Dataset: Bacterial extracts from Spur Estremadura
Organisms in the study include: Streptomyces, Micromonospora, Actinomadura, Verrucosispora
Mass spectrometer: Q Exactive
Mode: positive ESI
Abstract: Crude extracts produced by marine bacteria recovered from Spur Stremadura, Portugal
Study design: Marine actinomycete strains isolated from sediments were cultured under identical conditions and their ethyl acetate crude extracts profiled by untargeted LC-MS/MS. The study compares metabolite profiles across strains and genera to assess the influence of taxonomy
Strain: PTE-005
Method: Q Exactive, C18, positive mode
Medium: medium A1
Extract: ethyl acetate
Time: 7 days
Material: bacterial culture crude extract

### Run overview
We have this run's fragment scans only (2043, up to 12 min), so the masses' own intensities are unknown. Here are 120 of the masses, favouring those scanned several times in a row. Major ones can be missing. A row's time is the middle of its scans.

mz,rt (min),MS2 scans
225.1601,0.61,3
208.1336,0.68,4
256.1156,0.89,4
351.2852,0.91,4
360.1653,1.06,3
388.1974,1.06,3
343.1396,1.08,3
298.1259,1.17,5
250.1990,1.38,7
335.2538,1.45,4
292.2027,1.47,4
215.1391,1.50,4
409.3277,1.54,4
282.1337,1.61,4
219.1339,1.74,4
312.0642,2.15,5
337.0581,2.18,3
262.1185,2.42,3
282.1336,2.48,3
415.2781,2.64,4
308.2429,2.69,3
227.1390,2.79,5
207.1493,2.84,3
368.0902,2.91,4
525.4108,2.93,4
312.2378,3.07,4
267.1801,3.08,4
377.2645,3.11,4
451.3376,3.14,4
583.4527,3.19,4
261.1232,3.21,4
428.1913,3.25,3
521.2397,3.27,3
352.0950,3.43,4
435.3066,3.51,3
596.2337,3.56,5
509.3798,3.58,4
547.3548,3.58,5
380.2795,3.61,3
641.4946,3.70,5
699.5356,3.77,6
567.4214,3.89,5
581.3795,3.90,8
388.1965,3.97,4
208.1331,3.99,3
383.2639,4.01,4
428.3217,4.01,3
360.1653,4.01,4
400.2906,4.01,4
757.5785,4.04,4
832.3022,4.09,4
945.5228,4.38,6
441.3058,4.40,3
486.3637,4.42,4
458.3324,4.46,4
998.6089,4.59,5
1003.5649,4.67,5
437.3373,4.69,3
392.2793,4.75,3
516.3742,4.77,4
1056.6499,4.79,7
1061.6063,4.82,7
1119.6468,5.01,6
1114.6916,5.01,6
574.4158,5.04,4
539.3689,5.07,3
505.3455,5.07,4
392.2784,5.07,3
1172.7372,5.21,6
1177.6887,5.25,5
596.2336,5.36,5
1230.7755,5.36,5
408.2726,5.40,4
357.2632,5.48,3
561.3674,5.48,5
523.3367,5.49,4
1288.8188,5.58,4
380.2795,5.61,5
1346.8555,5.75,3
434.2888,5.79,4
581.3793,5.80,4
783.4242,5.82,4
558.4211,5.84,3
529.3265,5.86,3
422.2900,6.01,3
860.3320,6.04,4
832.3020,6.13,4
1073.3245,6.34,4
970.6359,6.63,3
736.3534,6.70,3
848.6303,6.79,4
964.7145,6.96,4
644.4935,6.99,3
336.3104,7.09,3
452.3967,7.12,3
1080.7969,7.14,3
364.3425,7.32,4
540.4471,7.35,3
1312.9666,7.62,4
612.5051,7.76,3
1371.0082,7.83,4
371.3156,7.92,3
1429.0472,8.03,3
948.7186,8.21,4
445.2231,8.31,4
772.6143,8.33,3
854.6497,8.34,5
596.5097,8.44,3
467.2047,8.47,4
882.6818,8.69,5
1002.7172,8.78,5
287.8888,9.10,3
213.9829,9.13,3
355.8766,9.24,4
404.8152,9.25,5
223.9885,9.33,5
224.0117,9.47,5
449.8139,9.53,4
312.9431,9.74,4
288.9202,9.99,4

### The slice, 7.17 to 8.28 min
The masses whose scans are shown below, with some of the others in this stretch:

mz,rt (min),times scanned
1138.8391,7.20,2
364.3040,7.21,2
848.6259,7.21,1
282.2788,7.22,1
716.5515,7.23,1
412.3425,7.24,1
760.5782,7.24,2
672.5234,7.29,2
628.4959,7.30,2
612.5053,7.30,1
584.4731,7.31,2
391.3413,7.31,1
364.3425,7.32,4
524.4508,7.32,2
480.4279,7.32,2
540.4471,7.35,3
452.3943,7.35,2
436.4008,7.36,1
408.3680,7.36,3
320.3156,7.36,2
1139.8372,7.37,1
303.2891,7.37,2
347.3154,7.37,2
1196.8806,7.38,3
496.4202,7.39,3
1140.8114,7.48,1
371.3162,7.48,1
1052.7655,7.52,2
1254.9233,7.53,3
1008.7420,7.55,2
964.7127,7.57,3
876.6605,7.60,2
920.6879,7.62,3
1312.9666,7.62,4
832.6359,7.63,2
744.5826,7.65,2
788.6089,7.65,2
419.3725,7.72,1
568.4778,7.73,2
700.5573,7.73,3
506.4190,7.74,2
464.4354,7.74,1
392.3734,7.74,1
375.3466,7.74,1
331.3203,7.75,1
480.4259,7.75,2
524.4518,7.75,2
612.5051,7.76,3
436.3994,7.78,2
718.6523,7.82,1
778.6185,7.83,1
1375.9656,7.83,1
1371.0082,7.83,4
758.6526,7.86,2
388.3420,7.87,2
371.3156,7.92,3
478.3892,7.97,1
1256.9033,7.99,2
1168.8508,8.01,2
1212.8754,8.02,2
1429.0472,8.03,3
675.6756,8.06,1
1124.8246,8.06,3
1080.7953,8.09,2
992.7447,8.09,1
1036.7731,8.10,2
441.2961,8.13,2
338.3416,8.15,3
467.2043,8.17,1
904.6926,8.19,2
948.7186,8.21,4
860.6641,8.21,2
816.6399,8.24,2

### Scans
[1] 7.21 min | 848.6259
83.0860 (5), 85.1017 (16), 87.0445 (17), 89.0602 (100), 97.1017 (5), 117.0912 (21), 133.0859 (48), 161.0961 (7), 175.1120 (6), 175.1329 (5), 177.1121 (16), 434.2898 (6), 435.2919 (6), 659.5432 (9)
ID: Likely formula C42H86O15 ([M+NH4]+, ion C42H90NO15+). (p = 0.77).
Structure candidates for C42H86O15 [M+NH4]+, most likely first: CCCCCCCCCCCCCCOCCOCCOCCOCCOCCOCCOCCOCCOCCOCCOCCOCCOCCOCCO, p=47%; none of these, p=53%
Peak formulas, by exact mass: 83.0860: C6H11+; 85.1017: C6H13+; 87.0445: C4H7O2+; 89.0602: C4H9O2+; 97.1017: C7H13+; 117.0912: C6H13O2+; 133.0859: C6H13O3+; 161.0961: C11H13O+; 175.1120: C12H15O+; 175.1329: C9H19O3+; 177.1121: C8H17O4+; 434.2898: C25H40NO5+

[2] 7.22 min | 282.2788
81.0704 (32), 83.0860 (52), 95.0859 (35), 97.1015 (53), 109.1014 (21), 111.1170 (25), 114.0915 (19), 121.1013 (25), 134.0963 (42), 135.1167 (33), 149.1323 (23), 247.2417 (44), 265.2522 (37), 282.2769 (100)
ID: A weak lead: FA 18:1 amide, C18H35NO, [M+H]+. (p = 0.52).
Peak formulas, by exact mass: 81.0704: C6H9+; 83.0860: C6H11+ loss of C12H25NO; 95.0859: C7H11+ loss of C11H25NO; 97.1015: C7H13+ loss of C11H23NO; 109.1014: C8H13+ loss of C10H23NO; 111.1170: C8H15+ loss of C10H21NO; 114.0915: C6H12NO+ loss of C12H24; 121.1013: C9H13+; 135.1167: C10H15+; 149.1323: C11H17+; 247.2417: C18H31+ loss of H2O + NH3; 265.2522: C18H33O+ loss of NH3; 282.2769: C18H36NO+ (precursor)

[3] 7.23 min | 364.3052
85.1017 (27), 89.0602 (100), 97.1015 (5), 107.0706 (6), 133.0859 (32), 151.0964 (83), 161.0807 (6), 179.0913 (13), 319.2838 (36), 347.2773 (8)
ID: Tentatively 2-[2-(2-dodecoxyethoxy)ethoxy]ethyl formate, CCCCCCCCCCCCOCCOCCOCCOC=O or a related isomer (C19H38O5, [M+NH4]+). (p = 0.60).
Peak formulas, by exact mass: 85.1017: C6H13+; 97.1015: C7H13+; 107.0706: C4H11O3+; 151.0964: C6H15O4+; 161.0807: C7H13O4+; 179.0913: C7H15O5+ loss of C12H27N; 319.2838: C18H39O4+ loss of CH3NO

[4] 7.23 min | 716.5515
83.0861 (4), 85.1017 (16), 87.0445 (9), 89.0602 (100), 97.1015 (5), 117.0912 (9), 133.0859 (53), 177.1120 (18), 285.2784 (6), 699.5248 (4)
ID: Tentatively CCCCCCCCCCCCCCOCCOCCOCCOCCOCCOCCOCCOCCOCCOCCOCCO or a related isomer (C36H74O12, [M+NH4]+). (p = 0.69). Likely class: Organooxygen compounds.
Peak formulas, by exact mass: 83.0861: C6H11+; 85.1017: C6H13+; 87.0445: C4H7O2+; 89.0602: C4H9O2+; 97.1015: C7H13+; 117.0912: C6H13O2+; 133.0859: C6H13O3+; 177.1120: C8H17O4+; 285.2784: C18H37O2+; 699.5248: C36H75O12+ loss of NH3

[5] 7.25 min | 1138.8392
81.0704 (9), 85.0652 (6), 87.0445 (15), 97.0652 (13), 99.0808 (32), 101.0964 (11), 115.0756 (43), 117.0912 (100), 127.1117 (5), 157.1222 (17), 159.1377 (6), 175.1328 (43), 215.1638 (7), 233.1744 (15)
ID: [M+NH4]+ of C57H116O20; best candidate, uncertain: CC(O)COC(C)COC(C)COC(C)COC(C)COC(C)COC(C)COC(C)COC(C)COC(C)COC(C)COC(C)COC(C)COC(C)COC(C)COC(C)COC(C)COC(C)COC(C)CO. (p = 0.61).
Structure candidates for C57H116O20 [M+NH4]+, most likely first: CC(O)COC(C)COC(C)COC(C)COC(C)COC(C)COC(C)COC(C)COC(C)COC(C)COC(C)COC(C)COC(C)COC(C)COC(C)COC(C)COC(C)COC(C)COC(C)CO, p=61%; none of these, p=39%
Peak formulas, by exact mass: 81.0704: C6H9+; 85.0652: C5H9O+; 87.0445: C4H7O2+; 97.0652: C6H9O+; 99.0808: C6H11O+; 101.0964: C6H13O+; 115.0756: C6H11O2+; 117.0912: C6H13O2+; 127.1117: C8H15O+; 157.1222: C9H17O2+; 159.1377: C9H19O2+; 175.1328: C9H19O3+; 215.1638: C12H23O3+; 233.1744: C12H25O4+

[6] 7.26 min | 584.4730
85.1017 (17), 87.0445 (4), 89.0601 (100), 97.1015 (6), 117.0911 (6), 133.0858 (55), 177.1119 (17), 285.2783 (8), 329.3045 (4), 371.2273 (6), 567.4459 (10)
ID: Tentatively CCCCCCCCCCCCCCOCCOCCOCCOCCOCCOCCOCCOCCO or a related isomer (C30H62O9, [M+NH4]+). (p = 0.65).
Peak formulas, by exact mass: 85.1017: C6H13+; 87.0445: C4H7O2+; 89.0601: C4H9O2+; 97.1015: C7H13+; 117.0911: C6H13O2+; 133.0858: C6H13O3+; 177.1119: C8H17O4+; 285.2783: C18H37O2+; 371.2273: C16H35O9+; 567.4459: C30H63O9+ loss of NH3

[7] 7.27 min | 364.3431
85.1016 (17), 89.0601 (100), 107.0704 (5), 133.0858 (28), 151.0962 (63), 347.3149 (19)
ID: Tentatively 2-[2-(2-tetradecoxyethoxy)ethoxy]ethanol, CCCCCCCCCCCCCCOCCOCCOCCO or a related isomer (C20H42O4, [M+NH4]+). (p = 0.61). Likely class: Organooxygen compounds.
Peak formulas, by exact mass: 85.1016: C6H13+; 107.0704: C4H11O3+; 151.0962: C6H15O4+; 347.3149: C20H43O4+ loss of NH3

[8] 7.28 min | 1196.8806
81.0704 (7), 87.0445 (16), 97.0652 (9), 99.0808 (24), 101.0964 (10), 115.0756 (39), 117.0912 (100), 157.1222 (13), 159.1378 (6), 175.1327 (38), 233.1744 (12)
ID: [M+NH4]+ of C60H122O21; best candidate, uncertain: CC(O)COC(C)COC(C)COC(C)COC(C)COC(C)COC(C)COC(C)COC(C)COC(C)COC(C)COC(C)COC(C)COC(C)COC(C)COC(C)COC(C)COC(C)COC(C)COC(C)CO. (p = 0.66).
Structure candidates for C60H122O21 [M+NH4]+, most likely first: CC(O)COC(C)COC(C)COC(C)COC(C)COC(C)COC(C)COC(C)COC(C)COC(C)COC(C)COC(C)COC(C)COC(C)COC(C)COC(C)COC(C)COC(C)COC(C)COC(C)CO, p=66%; none of these, p=34%
Peak formulas, by exact mass: 81.0704: C6H9+; 87.0445: C4H7O2+; 97.0652: C6H9O+; 99.0808: C6H11O+; 101.0964: C6H13O+; 115.0756: C6H11O2+; 117.0912: C6H13O2+; 157.1222: C9H17O2+; 159.1378: C9H19O2+; 175.1327: C9H19O3+; 233.1744: C12H25O4+

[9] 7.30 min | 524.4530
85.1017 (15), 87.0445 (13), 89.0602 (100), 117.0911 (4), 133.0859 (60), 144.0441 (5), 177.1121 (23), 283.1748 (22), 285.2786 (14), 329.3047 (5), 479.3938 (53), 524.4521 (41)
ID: Tentatively CCCCCCCCCCCCCCCCOCCOCCOCCOCCOCCOCCO or a related isomer (C28H58O7, [M+NH4]+). (p = 0.50).
Peak formulas, by exact mass: 85.1017: C6H13+; 87.0445: C4H7O2+; 117.0911: C6H13O2+; 283.1748: C12H27O7+; 285.2786: C18H37O2+; 479.3938: C26H55O7+ loss of C2H7N; 524.4521: C28H62NO7+ (precursor)

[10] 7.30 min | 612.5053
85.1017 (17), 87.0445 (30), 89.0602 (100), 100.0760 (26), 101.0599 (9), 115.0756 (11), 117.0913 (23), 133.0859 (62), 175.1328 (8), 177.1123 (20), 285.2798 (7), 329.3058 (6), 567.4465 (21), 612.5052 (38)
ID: Small ions: 133.0859 C6H13O3+, 117.0913 C6H13O2+, 115.0756 C6H11O2+, 101.0599 C5H9O2+, 100.0760 C5H10NO+, 89.0602 C4H9O2+, 87.0445 C4H7O2+, 85.1017 C6H13+.

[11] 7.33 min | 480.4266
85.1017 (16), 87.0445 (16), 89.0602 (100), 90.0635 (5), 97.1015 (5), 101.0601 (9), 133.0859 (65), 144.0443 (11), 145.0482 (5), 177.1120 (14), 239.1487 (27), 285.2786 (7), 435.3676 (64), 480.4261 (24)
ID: Tentatively 2-[2-[2-[2-(2-hexadecoxyethoxy)ethoxy]ethoxy]ethoxy]ethanol, CCCCCCCCCCCCCCCCOCCOCCOCCOCCOCCO or a related isomer (C26H54O6, [M+NH4]+). (p = 0.57).
Peak formulas, by exact mass: 85.1017: C6H13+; 87.0445: C4H7O2+; 97.1015: C7H13+; 101.0601: C5H9O2+; 239.1487: C10H23O6+; 435.3676: C24H51O6+ loss of C2H7N; 480.4261: C26H58NO6+ (precursor)

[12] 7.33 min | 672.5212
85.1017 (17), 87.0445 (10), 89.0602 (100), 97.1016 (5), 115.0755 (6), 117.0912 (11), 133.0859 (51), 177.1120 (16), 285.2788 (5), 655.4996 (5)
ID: Small ions: 133.0859 C6H13O3+, 117.0912 C6H13O2+, 115.0755 C6H11O2+, 89.0602 C4H9O2+, 87.0445 C4H7O2+, 85.1017 C6H13+.

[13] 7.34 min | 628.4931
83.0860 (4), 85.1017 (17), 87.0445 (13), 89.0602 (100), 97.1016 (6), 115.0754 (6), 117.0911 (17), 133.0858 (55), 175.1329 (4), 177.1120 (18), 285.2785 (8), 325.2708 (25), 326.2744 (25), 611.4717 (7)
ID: Small ions: 133.0858 C6H13O3+, 117.0911 C6H13O2+, 115.0754 C6H11O2+, 97.1016 C7H13+, 89.0602 C4H9O2+, 87.0445 C4H7O2+, 85.1017 C6H13+.

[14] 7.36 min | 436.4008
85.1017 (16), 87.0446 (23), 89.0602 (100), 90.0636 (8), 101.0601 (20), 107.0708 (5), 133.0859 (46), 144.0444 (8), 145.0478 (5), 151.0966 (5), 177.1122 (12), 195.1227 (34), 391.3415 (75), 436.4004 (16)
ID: Likely formula C24H50O5 ([M+NH4]+, ion C24H54NO5+). (p = 0.81).
Structure candidates for C24H50O5 [M+NH4]+, most likely first: 2-[2-[2-(2-hexadecoxyethoxy)ethoxy]ethoxy]ethanol, CCCCCCCCCCCCCCCCOCCOCCOCCOCCO, p=50%; none of these, p=50%
Peak formulas, by exact mass: 85.1017: C6H13+; 87.0446: C4H7O2+; 101.0601: C5H9O2+; 107.0708: C4H11O3+; 151.0966: C6H15O4+; 195.1227: C8H19O5+; 391.3415: C22H47O5+ loss of C2H7N; 436.4004: C24H54NO5+ (precursor)

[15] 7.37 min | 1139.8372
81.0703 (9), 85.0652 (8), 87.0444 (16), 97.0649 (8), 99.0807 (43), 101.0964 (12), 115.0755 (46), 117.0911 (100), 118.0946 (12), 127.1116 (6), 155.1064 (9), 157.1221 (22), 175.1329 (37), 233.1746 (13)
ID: Small ions: 157.1221 C9H17O2+, 127.1116 C8H15O+, 117.0911 C6H13O2+, 115.0755 C6H11O2+, 101.0964 C6H13O+, 99.0807 C6H11O+, 97.0649 C6H9O+, 87.0444 C4H7O2+, 85.0652 C5H9O+, 81.0703 C6H9+.

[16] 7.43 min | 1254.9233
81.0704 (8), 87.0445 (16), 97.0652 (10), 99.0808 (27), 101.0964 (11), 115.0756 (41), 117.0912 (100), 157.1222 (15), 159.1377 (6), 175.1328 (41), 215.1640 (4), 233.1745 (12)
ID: Likely CC(O)COC(C)COC(C)COC(C)COC(C)COC(C)COC(C)COC(C)COC(C)COC(C)COC(C)COC(C)COC(C)COC(C)COC(C)COC(C)COC(C)COC(C)COC(C)COC(C)COC(C)CO (C63H128O22, [M+NH4]+). (p = 0.76).
Structure candidates for C63H128O22 [M+NH4]+, most likely first: CC(O)COC(C)COC(C)COC(C)COC(C)COC(C)COC(C)COC(C)COC(C)COC(C)COC(C)COC(C)COC(C)COC(C)COC(C)COC(C)COC(C)COC(C)COC(C)COC(C)COC(C)CO, p=76%; none of these, p=24%
Peak formulas, by exact mass: 81.0704: C6H9+; 87.0445: C4H7O2+; 97.0652: C6H9O+; 99.0808: C6H11O+; 101.0964: C6H13O+; 115.0756: C6H11O2+; 117.0912: C6H13O2+; 157.1222: C9H17O2+; 159.1377: C9H19O2+; 175.1328: C9H19O3+; 215.1640: C12H23O3+; 233.1745: C12H25O4+

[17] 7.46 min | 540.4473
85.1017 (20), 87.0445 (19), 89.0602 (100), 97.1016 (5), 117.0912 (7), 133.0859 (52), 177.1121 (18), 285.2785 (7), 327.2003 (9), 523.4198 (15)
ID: Tentatively CCCCCCCCCCCCCCOCCOCCOCCOCCOCCOCCOCCO or a related isomer (C28H58O8, [M+NH4]+). (p = 0.52). Likely class: Organooxygen compounds.
Peak formulas, by exact mass: 85.1017: C6H13+; 87.0445: C4H7O2+; 97.1016: C7H13+; 117.0912: C6H13O2+; 285.2785: C18H37O2+; 523.4198: C28H59O8+ loss of NH3

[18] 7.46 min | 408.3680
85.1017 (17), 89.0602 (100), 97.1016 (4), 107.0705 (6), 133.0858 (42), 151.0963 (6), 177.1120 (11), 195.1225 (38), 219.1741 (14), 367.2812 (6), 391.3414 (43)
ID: Tentatively 2-[2-[2-(2-tetradecoxyethoxy)ethoxy]ethoxy]ethanol, CCCCCCCCCCCCCCOCCOCCOCCOCCO or a related isomer (C22H46O5, [M+NH4]+). (p = 0.68). Likely class: Organooxygen compounds.
Peak formulas, by exact mass: 85.1017: C6H13+; 97.1016: C7H13+; 107.0705: C4H11O3+; 151.0963: C6H15O4+; 195.1225: C8H19O5+; 219.1741: C15H23O+; 391.3414: C22H47O5+ loss of NH3

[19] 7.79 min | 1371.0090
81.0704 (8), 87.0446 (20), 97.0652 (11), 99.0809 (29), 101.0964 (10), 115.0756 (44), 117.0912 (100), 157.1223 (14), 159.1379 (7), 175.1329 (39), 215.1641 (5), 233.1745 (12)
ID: Likely CC(O)COC(C)COC(C)COC(C)COC(C)COC(C)COC(C)COC(C)COC(C)COC(C)COC(C)COC(C)COC(C)COC(C)COC(C)COC(C)COC(C)COC(C)COC(C)COC(C)COC(C)COC(C)COC(C)CO (C69H140O24, [M+NH4]+). (p = 0.72).
Structure candidates for C69H140O24 [M+NH4]+, most likely first: CC(O)COC(C)COC(C)COC(C)COC(C)COC(C)COC(C)COC(C)COC(C)COC(C)COC(C)COC(C)COC(C)COC(C)COC(C)COC(C)COC(C)COC(C)COC(C)COC(C)COC(C)COC(C)COC(C)CO, p=72%; none of these, p=28%
Peak formulas, by exact mass: 81.0704: C6H9+; 87.0446: C4H7O2+; 97.0652: C6H9O+; 99.0809: C6H11O+; 101.0964: C6H13O+; 115.0756: C6H11O2+; 117.0912: C6H13O2+; 157.1223: C9H17O2+; 159.1379: C9H19O2+; 175.1329: C9H19O3+; 215.1641: C12H23O3+; 233.1745: C12H25O4+

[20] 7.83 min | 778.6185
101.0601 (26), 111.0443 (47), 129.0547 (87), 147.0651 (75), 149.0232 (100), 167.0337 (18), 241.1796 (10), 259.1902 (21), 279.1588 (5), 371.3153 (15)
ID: Tentative composition C46H84NO8+. (p = 0.53).
Peak formulas, by exact mass: 101.0601: C5H9O2+; 111.0443: C6H7O2+; 129.0547: C6H9O3+; 147.0651: C6H11O4+; 149.0232: C8H5O3+; 167.0337: C8H7O4+; 241.1796: C14H25O3+; 259.1902: C14H27O4+; 279.1588: C16H23O4+; 371.3153: C22H43O4+

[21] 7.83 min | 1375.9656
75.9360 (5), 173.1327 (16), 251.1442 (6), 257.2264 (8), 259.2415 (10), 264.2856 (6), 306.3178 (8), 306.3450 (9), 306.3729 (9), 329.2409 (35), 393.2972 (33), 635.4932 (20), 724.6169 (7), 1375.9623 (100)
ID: Comes out with scan 19, and together they fit one molecule, C69H140O24, as [M+NH4]+ there and [M+Na]+ here. That would make the ion C69H140NaO24+.

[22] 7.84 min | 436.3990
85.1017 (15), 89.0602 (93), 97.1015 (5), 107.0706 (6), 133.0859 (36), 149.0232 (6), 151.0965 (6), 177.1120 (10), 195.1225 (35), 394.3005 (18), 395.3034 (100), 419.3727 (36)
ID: Likely formula C24H50O5 ([M+NH4]+, ion C24H54NO5+). (p = 0.99). Likely class: Organooxygen compounds.
Structure candidates for C24H50O5 [M+NH4]+, most likely first: 2-[2-[2-(2-hexadecoxyethoxy)ethoxy]ethoxy]ethanol, CCCCCCCCCCCCCCCCOCCOCCOCCOCCO, p=48%; none of these, p=52%
Peak formulas, by exact mass: 85.1017: C6H13+; 97.1015: C7H13+; 107.0706: C4H11O3+; 151.0965: C6H15O4+; 195.1225: C8H19O5+; 419.3727: C24H51O5+ loss of NH3

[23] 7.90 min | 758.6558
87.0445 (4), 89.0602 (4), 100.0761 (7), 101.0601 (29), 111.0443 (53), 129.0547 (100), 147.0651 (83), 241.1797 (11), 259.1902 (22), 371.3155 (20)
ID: Small ions: 129.0547 C6H9O3+, 111.0443 C6H7O2+, 101.0601 C5H9O2+, 100.0761 C5H10NO+.

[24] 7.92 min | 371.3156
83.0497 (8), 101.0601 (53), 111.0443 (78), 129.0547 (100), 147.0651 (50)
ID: [M+H]+ of Di(2-ethylhexyl) adipate (C22H42O4); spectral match. C(OC(=O)CCCCC(=O)OCC(CC)CCCC)C(CC)CCCC.
Peak formulas, by exact mass: 83.0497: C5H7O+; 101.0601: C5H9O2+; 111.0443: C6H7O2+; 129.0547: C6H9O3+; 147.0651: C6H11O4+

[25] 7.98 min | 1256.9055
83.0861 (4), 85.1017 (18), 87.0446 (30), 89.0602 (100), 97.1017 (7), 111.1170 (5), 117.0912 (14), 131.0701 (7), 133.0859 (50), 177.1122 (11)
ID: Likely formula C62H126O23 ([M+NH4]+, ion C62H130NO23+). (p = 0.73).
Structure candidates for C62H126O23 [M+NH4]+, most likely first: CCCCCCCCCCCCCCCCCCOCCOCCOCCOCCOCCOCCOCCOCCOCCOCCOCCOCCOCCOCCOCCOCCOCCOCCOCCOCCOCCOCCO, p=41%; none of these, p=59%
Peak formulas, by exact mass: 83.0861: C6H11+; 85.1017: C6H13+; 87.0446: C4H7O2+; 89.0602: C4H9O2+; 97.1017: C7H13+; 111.1170: C8H15+; 117.0912: C6H13O2+; 131.0701: C6H11O3+; 133.0859: C6H13O3+; 177.1122: C8H17O4+

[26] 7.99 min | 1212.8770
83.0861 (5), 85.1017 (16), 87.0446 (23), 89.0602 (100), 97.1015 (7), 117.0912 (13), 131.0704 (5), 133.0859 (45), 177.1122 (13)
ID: Likely formula C60H122O22 ([M+NH4]+, ion C60H126NO22+). (p = 0.81).
Structure candidates for C60H122O22 [M+NH4]+, most likely first: CCCCCCCCCCCCCCCCCCOCCOCCOCCOCCOCCOCCOCCOCCOCCOCCOCCOCCOCCOCCOCCOCCOCCOCCOCCOCCOCCO, p=42%; none of these, p=58%
Peak formulas, by exact mass: 83.0861: C6H11+; 85.1017: C6H13+; 87.0446: C4H7O2+; 89.0602: C4H9O2+; 97.1015: C7H13+; 117.0912: C6H13O2+; 131.0704: C6H11O3+; 133.0859: C6H13O3+; 177.1122: C8H17O4+

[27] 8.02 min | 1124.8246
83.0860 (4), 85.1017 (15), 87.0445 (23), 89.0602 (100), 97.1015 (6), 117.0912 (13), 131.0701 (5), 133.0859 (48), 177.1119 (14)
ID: Tentatively CCCCCCCCCCCCCCCCCCOCCOCCOCCOCCOCCOCCOCCOCCOCCOCCOCCOCCOCCOCCOCCOCCOCCOCCOCCO or a related isomer (C56H114O20, [M+NH4]+). (p = 0.51).
Structure candidates for C56H114O20 [M+NH4]+, most likely first: CCCCCCCCCCCCCCCCCCOCCOCCOCCOCCOCCOCCOCCOCCOCCOCCOCCOCCOCCOCCOCCOCCOCCOCCOCCO, p=41%; none of these, p=59%
Peak formulas, by exact mass: 83.0860: C6H11+; 85.1017: C6H13+; 87.0445: C4H7O2+; 89.0602: C4H9O2+; 97.1015: C7H13+; 117.0912: C6H13O2+; 131.0701: C6H11O3+; 133.0859: C6H13O3+; 177.1119: C8H17O4+

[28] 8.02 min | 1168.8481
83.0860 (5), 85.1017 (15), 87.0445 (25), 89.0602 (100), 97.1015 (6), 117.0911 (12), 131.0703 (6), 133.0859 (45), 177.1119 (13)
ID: Tentatively CCCCCCCCCCCCCCCCCCOCCOCCOCCOCCOCCOCCOCCOCCOCCOCCOCCOCCOCCOCCOCCOCCOCCOCCOCCOCCO or a related isomer (C58H118O21, [M+NH4]+). (p = 0.53).
Peak formulas, by exact mass: 83.0860: C6H11+; 85.1017: C6H13+; 87.0445: C4H7O2+; 89.0602: C4H9O2+; 97.1015: C7H13+; 117.0911: C6H13O2+; 131.0703: C6H11O3+; 133.0859: C6H13O3+; 177.1119: C8H17O4+

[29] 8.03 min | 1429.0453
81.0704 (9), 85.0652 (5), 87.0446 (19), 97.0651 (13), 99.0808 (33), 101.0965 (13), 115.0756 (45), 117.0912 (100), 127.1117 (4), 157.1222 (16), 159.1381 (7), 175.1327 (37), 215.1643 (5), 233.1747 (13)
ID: [M+NH4]+ of C72H146O25; best candidate, uncertain: CC(O)COC(C)COC(C)COC(C)COC(C)COC(C)COC(C)COC(C)COC(C)COC(C)COC(C)COC(C)COC(C)COC(C)COC(C)COC(C)COC(C)COC(C)COC(C)COC(C)COC(C)COC(C)COC(C)COC(C)CO. (p = 0.65).
Structure candidates for C72H146O25 [M+NH4]+, most likely first: CC(O)COC(C)COC(C)COC(C)COC(C)COC(C)COC(C)COC(C)COC(C)COC(C)COC(C)COC(C)COC(C)COC(C)COC(C)COC(C)COC(C)COC(C)COC(C)COC(C)COC(C)COC(C)COC(C)COC(C)CO, p=65%; none of these, p=35%
Peak formulas, by exact mass: 81.0704: C6H9+; 85.0652: C5H9O+; 87.0446: C4H7O2+; 97.0651: C6H9O+; 99.0808: C6H11O+; 101.0965: C6H13O+; 115.0756: C6H11O2+; 117.0912: C6H13O2+; 127.1117: C8H15O+; 157.1222: C9H17O2+; 159.1381: C9H19O2+; 175.1327: C9H19O3+; 215.1643: C12H23O3+; 233.1747: C12H25O4+

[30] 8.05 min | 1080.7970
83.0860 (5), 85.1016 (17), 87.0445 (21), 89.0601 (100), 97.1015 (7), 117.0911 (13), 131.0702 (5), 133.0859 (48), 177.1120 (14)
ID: Likely formula C54H110O19 ([M+NH4]+, ion C54H114NO19+). (p = 0.88). Likely class: Organooxygen compounds.
Structure candidates for C54H110O19 [M+NH4]+, most likely first: CCCCCCCCCCCCCCCCCCOCCOCCOCCOCCOCCOCCOCCOCCOCCOCCOCCOCCOCCOCCOCCOCCOCCOCCO, p=48%; none of these, p=52%
Peak formulas, by exact mass: 83.0860: C6H11+; 85.1016: C6H13+; 87.0445: C4H7O2+; 89.0601: C4H9O2+; 97.1015: C7H13+; 117.0911: C6H13O2+; 131.0702: C6H11O3+; 133.0859: C6H13O3+; 177.1120: C8H17O4+

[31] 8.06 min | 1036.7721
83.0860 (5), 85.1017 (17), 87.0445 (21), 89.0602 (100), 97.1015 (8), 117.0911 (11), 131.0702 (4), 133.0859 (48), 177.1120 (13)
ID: Likely formula C52H106O18 ([M+NH4]+, ion C52H110NO18+). (p = 0.84).
Structure candidates for C52H106O18 [M+NH4]+, most likely first: CCCCCCCCCCCCCCCCCCOCCOCCOCCOCCOCCOCCOCCOCCOCCOCCOCCOCCOCCOCCOCCOCCOCCO, p=48%; none of these, p=52%
Peak formulas, by exact mass: 83.0860: C6H11+; 85.1017: C6H13+; 87.0445: C4H7O2+; 89.0602: C4H9O2+; 97.1015: C7H13+; 117.0911: C6H13O2+; 131.0702: C6H11O3+; 133.0859: C6H13O3+; 177.1120: C8H17O4+

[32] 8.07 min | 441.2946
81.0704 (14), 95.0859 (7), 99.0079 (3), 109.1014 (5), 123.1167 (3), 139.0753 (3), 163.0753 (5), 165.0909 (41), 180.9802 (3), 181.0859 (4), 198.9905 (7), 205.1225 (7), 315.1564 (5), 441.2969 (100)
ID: Small ions: 123.1167 C9H15+, 109.1014 C8H13+, 99.0079 C4H3O3+, 95.0859 C7H11+, 81.0704 C6H9+. Formula candidates: C23H41N2O6+, score 0.17.

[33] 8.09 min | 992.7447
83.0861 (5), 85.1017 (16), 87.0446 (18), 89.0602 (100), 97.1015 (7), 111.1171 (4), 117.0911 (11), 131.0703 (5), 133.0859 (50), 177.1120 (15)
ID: Tentatively CCCCCCCCCCCCCCCCCCOCCOCCOCCOCCOCCOCCOCCOCCOCCOCCOCCOCCOCCOCCOCCOCCO or a related isomer (C50H102O17, [M+NH4]+). (p = 0.53).
Peak formulas, by exact mass: 83.0861: C6H11+; 85.1017: C6H13+; 87.0446: C4H7O2+; 89.0602: C4H9O2+; 97.1015: C7H13+; 111.1171: C8H15+; 117.0911: C6H13O2+; 131.0703: C6H11O3+; 133.0859: C6H13O3+; 177.1120: C8H17O4+

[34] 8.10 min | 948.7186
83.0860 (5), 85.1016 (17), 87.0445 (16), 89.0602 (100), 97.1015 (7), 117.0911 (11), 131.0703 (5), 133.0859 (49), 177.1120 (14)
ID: Likely formula C48H98O16 ([M+NH4]+, ion C48H102NO16+). (p = 0.89).
Structure candidates for C48H98O16 [M+NH4]+, most likely first: CCCCCCCCCCCCCCCCCCOCCOCCOCCOCCOCCOCCOCCOCCOCCOCCOCCOCCOCCOCCOCCO, p=48%; none of these, p=52%
Peak formulas, by exact mass: 83.0860: C6H11+; 85.1016: C6H13+; 87.0445: C4H7O2+; 89.0602: C4H9O2+; 97.1015: C7H13+; 117.0911: C6H13O2+; 131.0703: C6H11O3+; 133.0859: C6H13O3+; 177.1120: C8H17O4+

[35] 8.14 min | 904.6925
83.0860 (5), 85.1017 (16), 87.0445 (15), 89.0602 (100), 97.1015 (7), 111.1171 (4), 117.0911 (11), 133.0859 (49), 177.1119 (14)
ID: Likely formula C46H94O15 ([M+NH4]+, ion C46H98NO15+). (p = 0.88). Likely class: Organooxygen compounds.
Structure candidates for C46H94O15 [M+NH4]+, most likely first: CCCCCCCCCCCCCCCCCCOCCOCCOCCOCCOCCOCCOCCOCCOCCOCCOCCOCCOCCOCCO, p=48%; none of these, p=52%
Peak formulas, by exact mass: 83.0860: C6H11+; 85.1017: C6H13+; 87.0445: C4H7O2+; 89.0602: C4H9O2+; 97.1015: C7H13+; 111.1171: C8H15+; 117.0911: C6H13O2+; 133.0859: C6H13O3+; 177.1119: C8H17O4+

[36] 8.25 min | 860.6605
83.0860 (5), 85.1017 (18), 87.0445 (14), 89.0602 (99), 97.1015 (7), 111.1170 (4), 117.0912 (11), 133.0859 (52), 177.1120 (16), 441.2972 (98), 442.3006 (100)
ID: Small ions: 133.0859 C6H13O3+, 117.0912 C6H13O2+, 97.1015 C7H13+, 89.0602 C4H9O2+, 87.0445 C4H7O2+, 85.1017 C6H13+.

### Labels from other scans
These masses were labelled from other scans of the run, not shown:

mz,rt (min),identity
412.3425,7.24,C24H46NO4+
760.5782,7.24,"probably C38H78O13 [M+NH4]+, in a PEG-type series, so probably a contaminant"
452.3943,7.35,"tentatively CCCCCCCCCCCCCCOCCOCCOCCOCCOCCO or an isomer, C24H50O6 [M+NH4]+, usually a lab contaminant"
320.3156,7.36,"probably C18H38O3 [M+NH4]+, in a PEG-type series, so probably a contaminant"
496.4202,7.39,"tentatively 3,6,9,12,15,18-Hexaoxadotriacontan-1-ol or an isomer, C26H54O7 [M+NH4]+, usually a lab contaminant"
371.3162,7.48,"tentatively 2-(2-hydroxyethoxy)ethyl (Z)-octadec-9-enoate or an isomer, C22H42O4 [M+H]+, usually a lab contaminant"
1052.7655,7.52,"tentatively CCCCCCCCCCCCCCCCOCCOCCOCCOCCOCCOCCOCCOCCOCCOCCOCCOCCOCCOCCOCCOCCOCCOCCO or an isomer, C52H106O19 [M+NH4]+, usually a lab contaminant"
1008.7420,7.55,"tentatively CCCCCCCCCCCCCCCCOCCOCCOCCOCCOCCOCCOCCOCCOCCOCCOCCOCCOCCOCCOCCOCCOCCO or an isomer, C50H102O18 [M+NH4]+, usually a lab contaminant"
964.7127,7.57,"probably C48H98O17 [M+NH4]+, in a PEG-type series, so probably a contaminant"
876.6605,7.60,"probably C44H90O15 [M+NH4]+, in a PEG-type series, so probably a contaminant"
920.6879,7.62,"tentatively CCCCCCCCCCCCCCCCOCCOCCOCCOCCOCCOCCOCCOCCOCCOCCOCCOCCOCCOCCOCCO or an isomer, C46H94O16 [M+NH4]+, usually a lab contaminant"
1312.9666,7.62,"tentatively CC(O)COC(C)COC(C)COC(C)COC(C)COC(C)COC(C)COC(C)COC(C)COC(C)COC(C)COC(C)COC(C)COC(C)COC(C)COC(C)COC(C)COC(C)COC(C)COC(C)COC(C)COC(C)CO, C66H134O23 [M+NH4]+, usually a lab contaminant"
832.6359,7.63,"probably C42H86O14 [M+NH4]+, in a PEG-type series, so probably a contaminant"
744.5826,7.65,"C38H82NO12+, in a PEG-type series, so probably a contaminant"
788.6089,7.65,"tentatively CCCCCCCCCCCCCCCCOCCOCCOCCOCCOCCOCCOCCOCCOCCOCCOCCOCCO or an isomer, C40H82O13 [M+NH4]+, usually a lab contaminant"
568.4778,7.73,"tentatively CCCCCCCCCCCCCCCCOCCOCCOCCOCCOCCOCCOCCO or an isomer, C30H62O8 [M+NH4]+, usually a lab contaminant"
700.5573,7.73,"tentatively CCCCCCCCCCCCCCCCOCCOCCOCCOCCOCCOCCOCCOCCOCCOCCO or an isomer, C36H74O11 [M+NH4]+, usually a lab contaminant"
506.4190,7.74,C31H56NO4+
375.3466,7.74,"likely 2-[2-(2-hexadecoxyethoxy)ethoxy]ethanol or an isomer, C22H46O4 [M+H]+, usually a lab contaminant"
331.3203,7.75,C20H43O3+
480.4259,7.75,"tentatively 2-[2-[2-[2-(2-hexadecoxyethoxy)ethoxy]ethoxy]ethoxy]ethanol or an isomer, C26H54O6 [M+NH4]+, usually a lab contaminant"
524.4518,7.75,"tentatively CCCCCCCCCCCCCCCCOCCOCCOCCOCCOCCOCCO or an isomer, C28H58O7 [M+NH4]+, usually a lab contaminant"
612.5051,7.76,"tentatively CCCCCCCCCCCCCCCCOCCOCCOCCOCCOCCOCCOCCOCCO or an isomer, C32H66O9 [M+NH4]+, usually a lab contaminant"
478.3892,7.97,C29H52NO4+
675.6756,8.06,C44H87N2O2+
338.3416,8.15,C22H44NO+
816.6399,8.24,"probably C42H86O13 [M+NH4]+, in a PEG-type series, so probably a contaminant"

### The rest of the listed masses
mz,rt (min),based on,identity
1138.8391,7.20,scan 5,"tentatively CC(O)COC(C)COC(C)COC(C)COC(C)COC(C)COC(C)COC(C)COC(C)COC(C)COC(C)COC(C)COC(C)COC(C)COC(C)COC(C)COC(C)COC(C)COC(C)CO, C57H116O20 [M+NH4]+, usually a lab contaminant"
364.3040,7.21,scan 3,"tentatively 2-[2-(2-dodecoxyethoxy)ethoxy]ethyl formate or an isomer, C19H38O5 [M+NH4]+, usually a lab contaminant"
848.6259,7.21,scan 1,probably C42H86O15 [M+NH4]+
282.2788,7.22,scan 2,"tentatively FA 18:1 amide, C18H35NO [M+H]+, usually a lab contaminant"
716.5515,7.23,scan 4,"tentatively CCCCCCCCCCCCCCOCCOCCOCCOCCOCCOCCOCCOCCOCCOCCOCCO or an isomer, C36H74O12 [M+NH4]+, usually a lab contaminant"
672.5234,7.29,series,"probably an ethoxylated polymer, one of a series with steps of C2H4O"
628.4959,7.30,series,"probably an ethoxylated polymer, one of a series with steps of C2H4O"
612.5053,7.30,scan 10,no label
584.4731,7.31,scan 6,"tentatively CCCCCCCCCCCCCCOCCOCCOCCOCCOCCOCCOCCOCCO or an isomer, C30H62O9 [M+NH4]+, usually a lab contaminant"
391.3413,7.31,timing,"probably [M+H]+ of the molecule that gives 408.3680 (C22H46O5), usually a lab contaminant"
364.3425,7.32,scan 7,"tentatively 2-[2-(2-tetradecoxyethoxy)ethoxy]ethanol or an isomer, C20H42O4 [M+NH4]+, usually a lab contaminant"
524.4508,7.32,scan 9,"tentatively CCCCCCCCCCCCCCCCOCCOCCOCCOCCOCCOCCO or an isomer, C28H58O7 [M+NH4]+, usually a lab contaminant"
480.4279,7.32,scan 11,"tentatively 2-[2-[2-[2-(2-hexadecoxyethoxy)ethoxy]ethoxy]ethoxy]ethanol or an isomer, C26H54O6 [M+NH4]+, usually a lab contaminant"
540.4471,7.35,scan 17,"tentatively CCCCCCCCCCCCCCOCCOCCOCCOCCOCCOCCOCCO or an isomer, C28H58O8 [M+NH4]+, usually a lab contaminant"
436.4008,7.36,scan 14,"probably C24H50O5 [M+NH4]+, in a PEG-type series, so probably a contaminant"
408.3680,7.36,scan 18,"tentatively 2-[2-[2-(2-tetradecoxyethoxy)ethoxy]ethoxy]ethanol or an isomer, C22H46O5 [M+NH4]+, usually a lab contaminant"
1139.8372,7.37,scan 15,no label
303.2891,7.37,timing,"probably [M+H]+ of the molecule that gives 320.3156 (C18H38O3), in a PEG-type series, so probably a contaminant"
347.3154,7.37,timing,"probably [M+H]+ of the molecule that gives 364.3425 (tentatively 2-[2-(2-tetradecoxyethoxy)ethoxy]ethanol or an isomer), usually a lab contaminant"
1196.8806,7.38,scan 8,"tentatively CC(O)COC(C)COC(C)COC(C)COC(C)COC(C)COC(C)COC(C)COC(C)COC(C)COC(C)COC(C)COC(C)COC(C)COC(C)COC(C)COC(C)COC(C)COC(C)COC(C)CO, C60H122O21 [M+NH4]+, usually a lab contaminant"
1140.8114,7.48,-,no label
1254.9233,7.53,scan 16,"likely CC(O)COC(C)COC(C)COC(C)COC(C)COC(C)COC(C)COC(C)COC(C)COC(C)COC(C)COC(C)COC(C)COC(C)COC(C)COC(C)COC(C)COC(C)COC(C)COC(C)COC(C)CO, C63H128O22 [M+NH4]+, usually a lab contaminant"
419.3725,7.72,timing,"probably [M+H]+ of the molecule that gives 436.3994 (C24H50O5), in a PEG-type series, so probably a contaminant"
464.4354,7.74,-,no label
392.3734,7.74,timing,"probably [M+NH4]+ of the molecule that gives 375.3466 (likely 2-[2-(2-hexadecoxyethoxy)ethoxy]ethanol or an isomer), usually a lab contaminant"
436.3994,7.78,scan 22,"probably C24H50O5 [M+NH4]+, in a PEG-type series, so probably a contaminant"
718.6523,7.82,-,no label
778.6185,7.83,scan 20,tentatively C46H84NO8+
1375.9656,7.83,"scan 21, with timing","probably [M+Na]+ of the molecule that gives 1371.0082 (C69H140O24), usually a lab contaminant"
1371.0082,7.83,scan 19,"likely CC(O)COC(C)COC(C)COC(C)COC(C)COC(C)COC(C)COC(C)COC(C)COC(C)COC(C)COC(C)COC(C)COC(C)COC(C)COC(C)COC(C)COC(C)COC(C)COC(C)COC(C)COC(C)COC(C)CO, C69H140O24 [M+NH4]+, usually a lab contaminant"
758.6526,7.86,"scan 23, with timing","probably [2M+NH4]+ of the molecule that gives 371.3156 (putatively Di(2-ethylhexyl) adipate), usually a lab contaminant"
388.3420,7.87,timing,"probably [M+NH4]+ of the molecule that gives 371.3156 (putatively Di(2-ethylhexyl) adipate), usually a lab contaminant"
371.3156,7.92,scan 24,"putatively Di(2-ethylhexyl) adipate, C22H42O4 [M+H]+, usually a lab contaminant"
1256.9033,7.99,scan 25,"probably C62H126O23 [M+NH4]+, in a PEG-type series, so probably a contaminant"
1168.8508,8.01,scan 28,"tentatively CCCCCCCCCCCCCCCCCCOCCOCCOCCOCCOCCOCCOCCOCCOCCOCCOCCOCCOCCOCCOCCOCCOCCOCCOCCOCCO or an isomer, C58H118O21 [M+NH4]+, usually a lab contaminant"
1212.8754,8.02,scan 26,"probably C60H122O22 [M+NH4]+, in a PEG-type series, so probably a contaminant"
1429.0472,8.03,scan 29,"tentatively CC(O)COC(C)COC(C)COC(C)COC(C)COC(C)COC(C)COC(C)COC(C)COC(C)COC(C)COC(C)COC(C)COC(C)COC(C)COC(C)COC(C)COC(C)COC(C)COC(C)COC(C)COC(C)COC(C)COC(C)CO, C72H146O25 [M+NH4]+, usually a lab contaminant"
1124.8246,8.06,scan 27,"tentatively CCCCCCCCCCCCCCCCCCOCCOCCOCCOCCOCCOCCOCCOCCOCCOCCOCCOCCOCCOCCOCCOCCOCCOCCOCCO or an isomer, C56H114O20 [M+NH4]+, usually a lab contaminant"
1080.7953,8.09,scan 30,"probably C54H110O19 [M+NH4]+, in a PEG-type series, so probably a contaminant"
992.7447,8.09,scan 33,"tentatively CCCCCCCCCCCCCCCCCCOCCOCCOCCOCCOCCOCCOCCOCCOCCOCCOCCOCCOCCOCCOCCOCCO or an isomer, C50H102O17 [M+NH4]+, usually a lab contaminant"
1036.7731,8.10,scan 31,"probably C52H106O18 [M+NH4]+, in a PEG-type series, so probably a contaminant"
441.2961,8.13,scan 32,no label
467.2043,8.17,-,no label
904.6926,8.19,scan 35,"probably C46H94O15 [M+NH4]+, in a PEG-type series, so probably a contaminant"
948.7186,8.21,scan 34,"probably C48H98O16 [M+NH4]+, in a PEG-type series, so probably a contaminant"
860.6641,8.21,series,"probably an ethoxylated polymer, one of a series with steps of C2H4O"

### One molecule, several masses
- At 7.32 min, 2 masses probably come from one molecule, tentatively 2-[2-(2-tetradecoxyethoxy)ethoxy]ethanol or an isomer (C20H42O4), usually a lab contaminant: 364.3425 [M+NH4]+ and 347.3154 [M+H]+.
- At 7.36 min, 2 masses probably come from one molecule, tentatively 2-[2-[2-(2-tetradecoxyethoxy)ethoxy]ethoxy]ethanol or an isomer (C22H46O5), usually a lab contaminant: 408.3680 [M+NH4]+ and 391.3413 [M+H]+.
- At 7.36 min, 2 masses probably come from one molecule, C18H38O3, in a PEG-type series, so probably a contaminant: 320.3156 [M+NH4]+ and 303.2891 [M+H]+.
- At 7.74 min, 2 masses probably come from one molecule, likely 2-[2-(2-hexadecoxyethoxy)ethoxy]ethanol or an isomer (C22H46O4), usually a lab contaminant: 375.3466 [M+H]+ and 392.3734 [M+NH4]+.
- At 7.78 min, 2 masses probably come from one molecule, C24H50O5, in a PEG-type series, so probably a contaminant: 436.3994 [M+NH4]+ and 419.3725 [M+H]+.
- At 7.83 min, 2 masses probably come from one molecule, likely CC(O)COC(C)COC(C)COC(C)COC(C)COC(C)COC(C)COC(C)COC(C)COC(C)COC(C)COC(C)COC(C)COC(C)COC(C)COC(C)COC(C)COC(C)COC(C)COC(C)COC(C)COC(C)COC(C)CO (C69H140O24), usually a lab contaminant: 1371.0082 [M+NH4]+ and 1375.9656 [M+Na]+.
- At 7.92 min, 3 masses probably come from one molecule, putatively Di(2-ethylhexyl) adipate (C22H42O4), usually a lab contaminant: 371.3156 [M+H]+, 388.3420 [M+NH4]+ and 758.6526 [2M+NH4]+.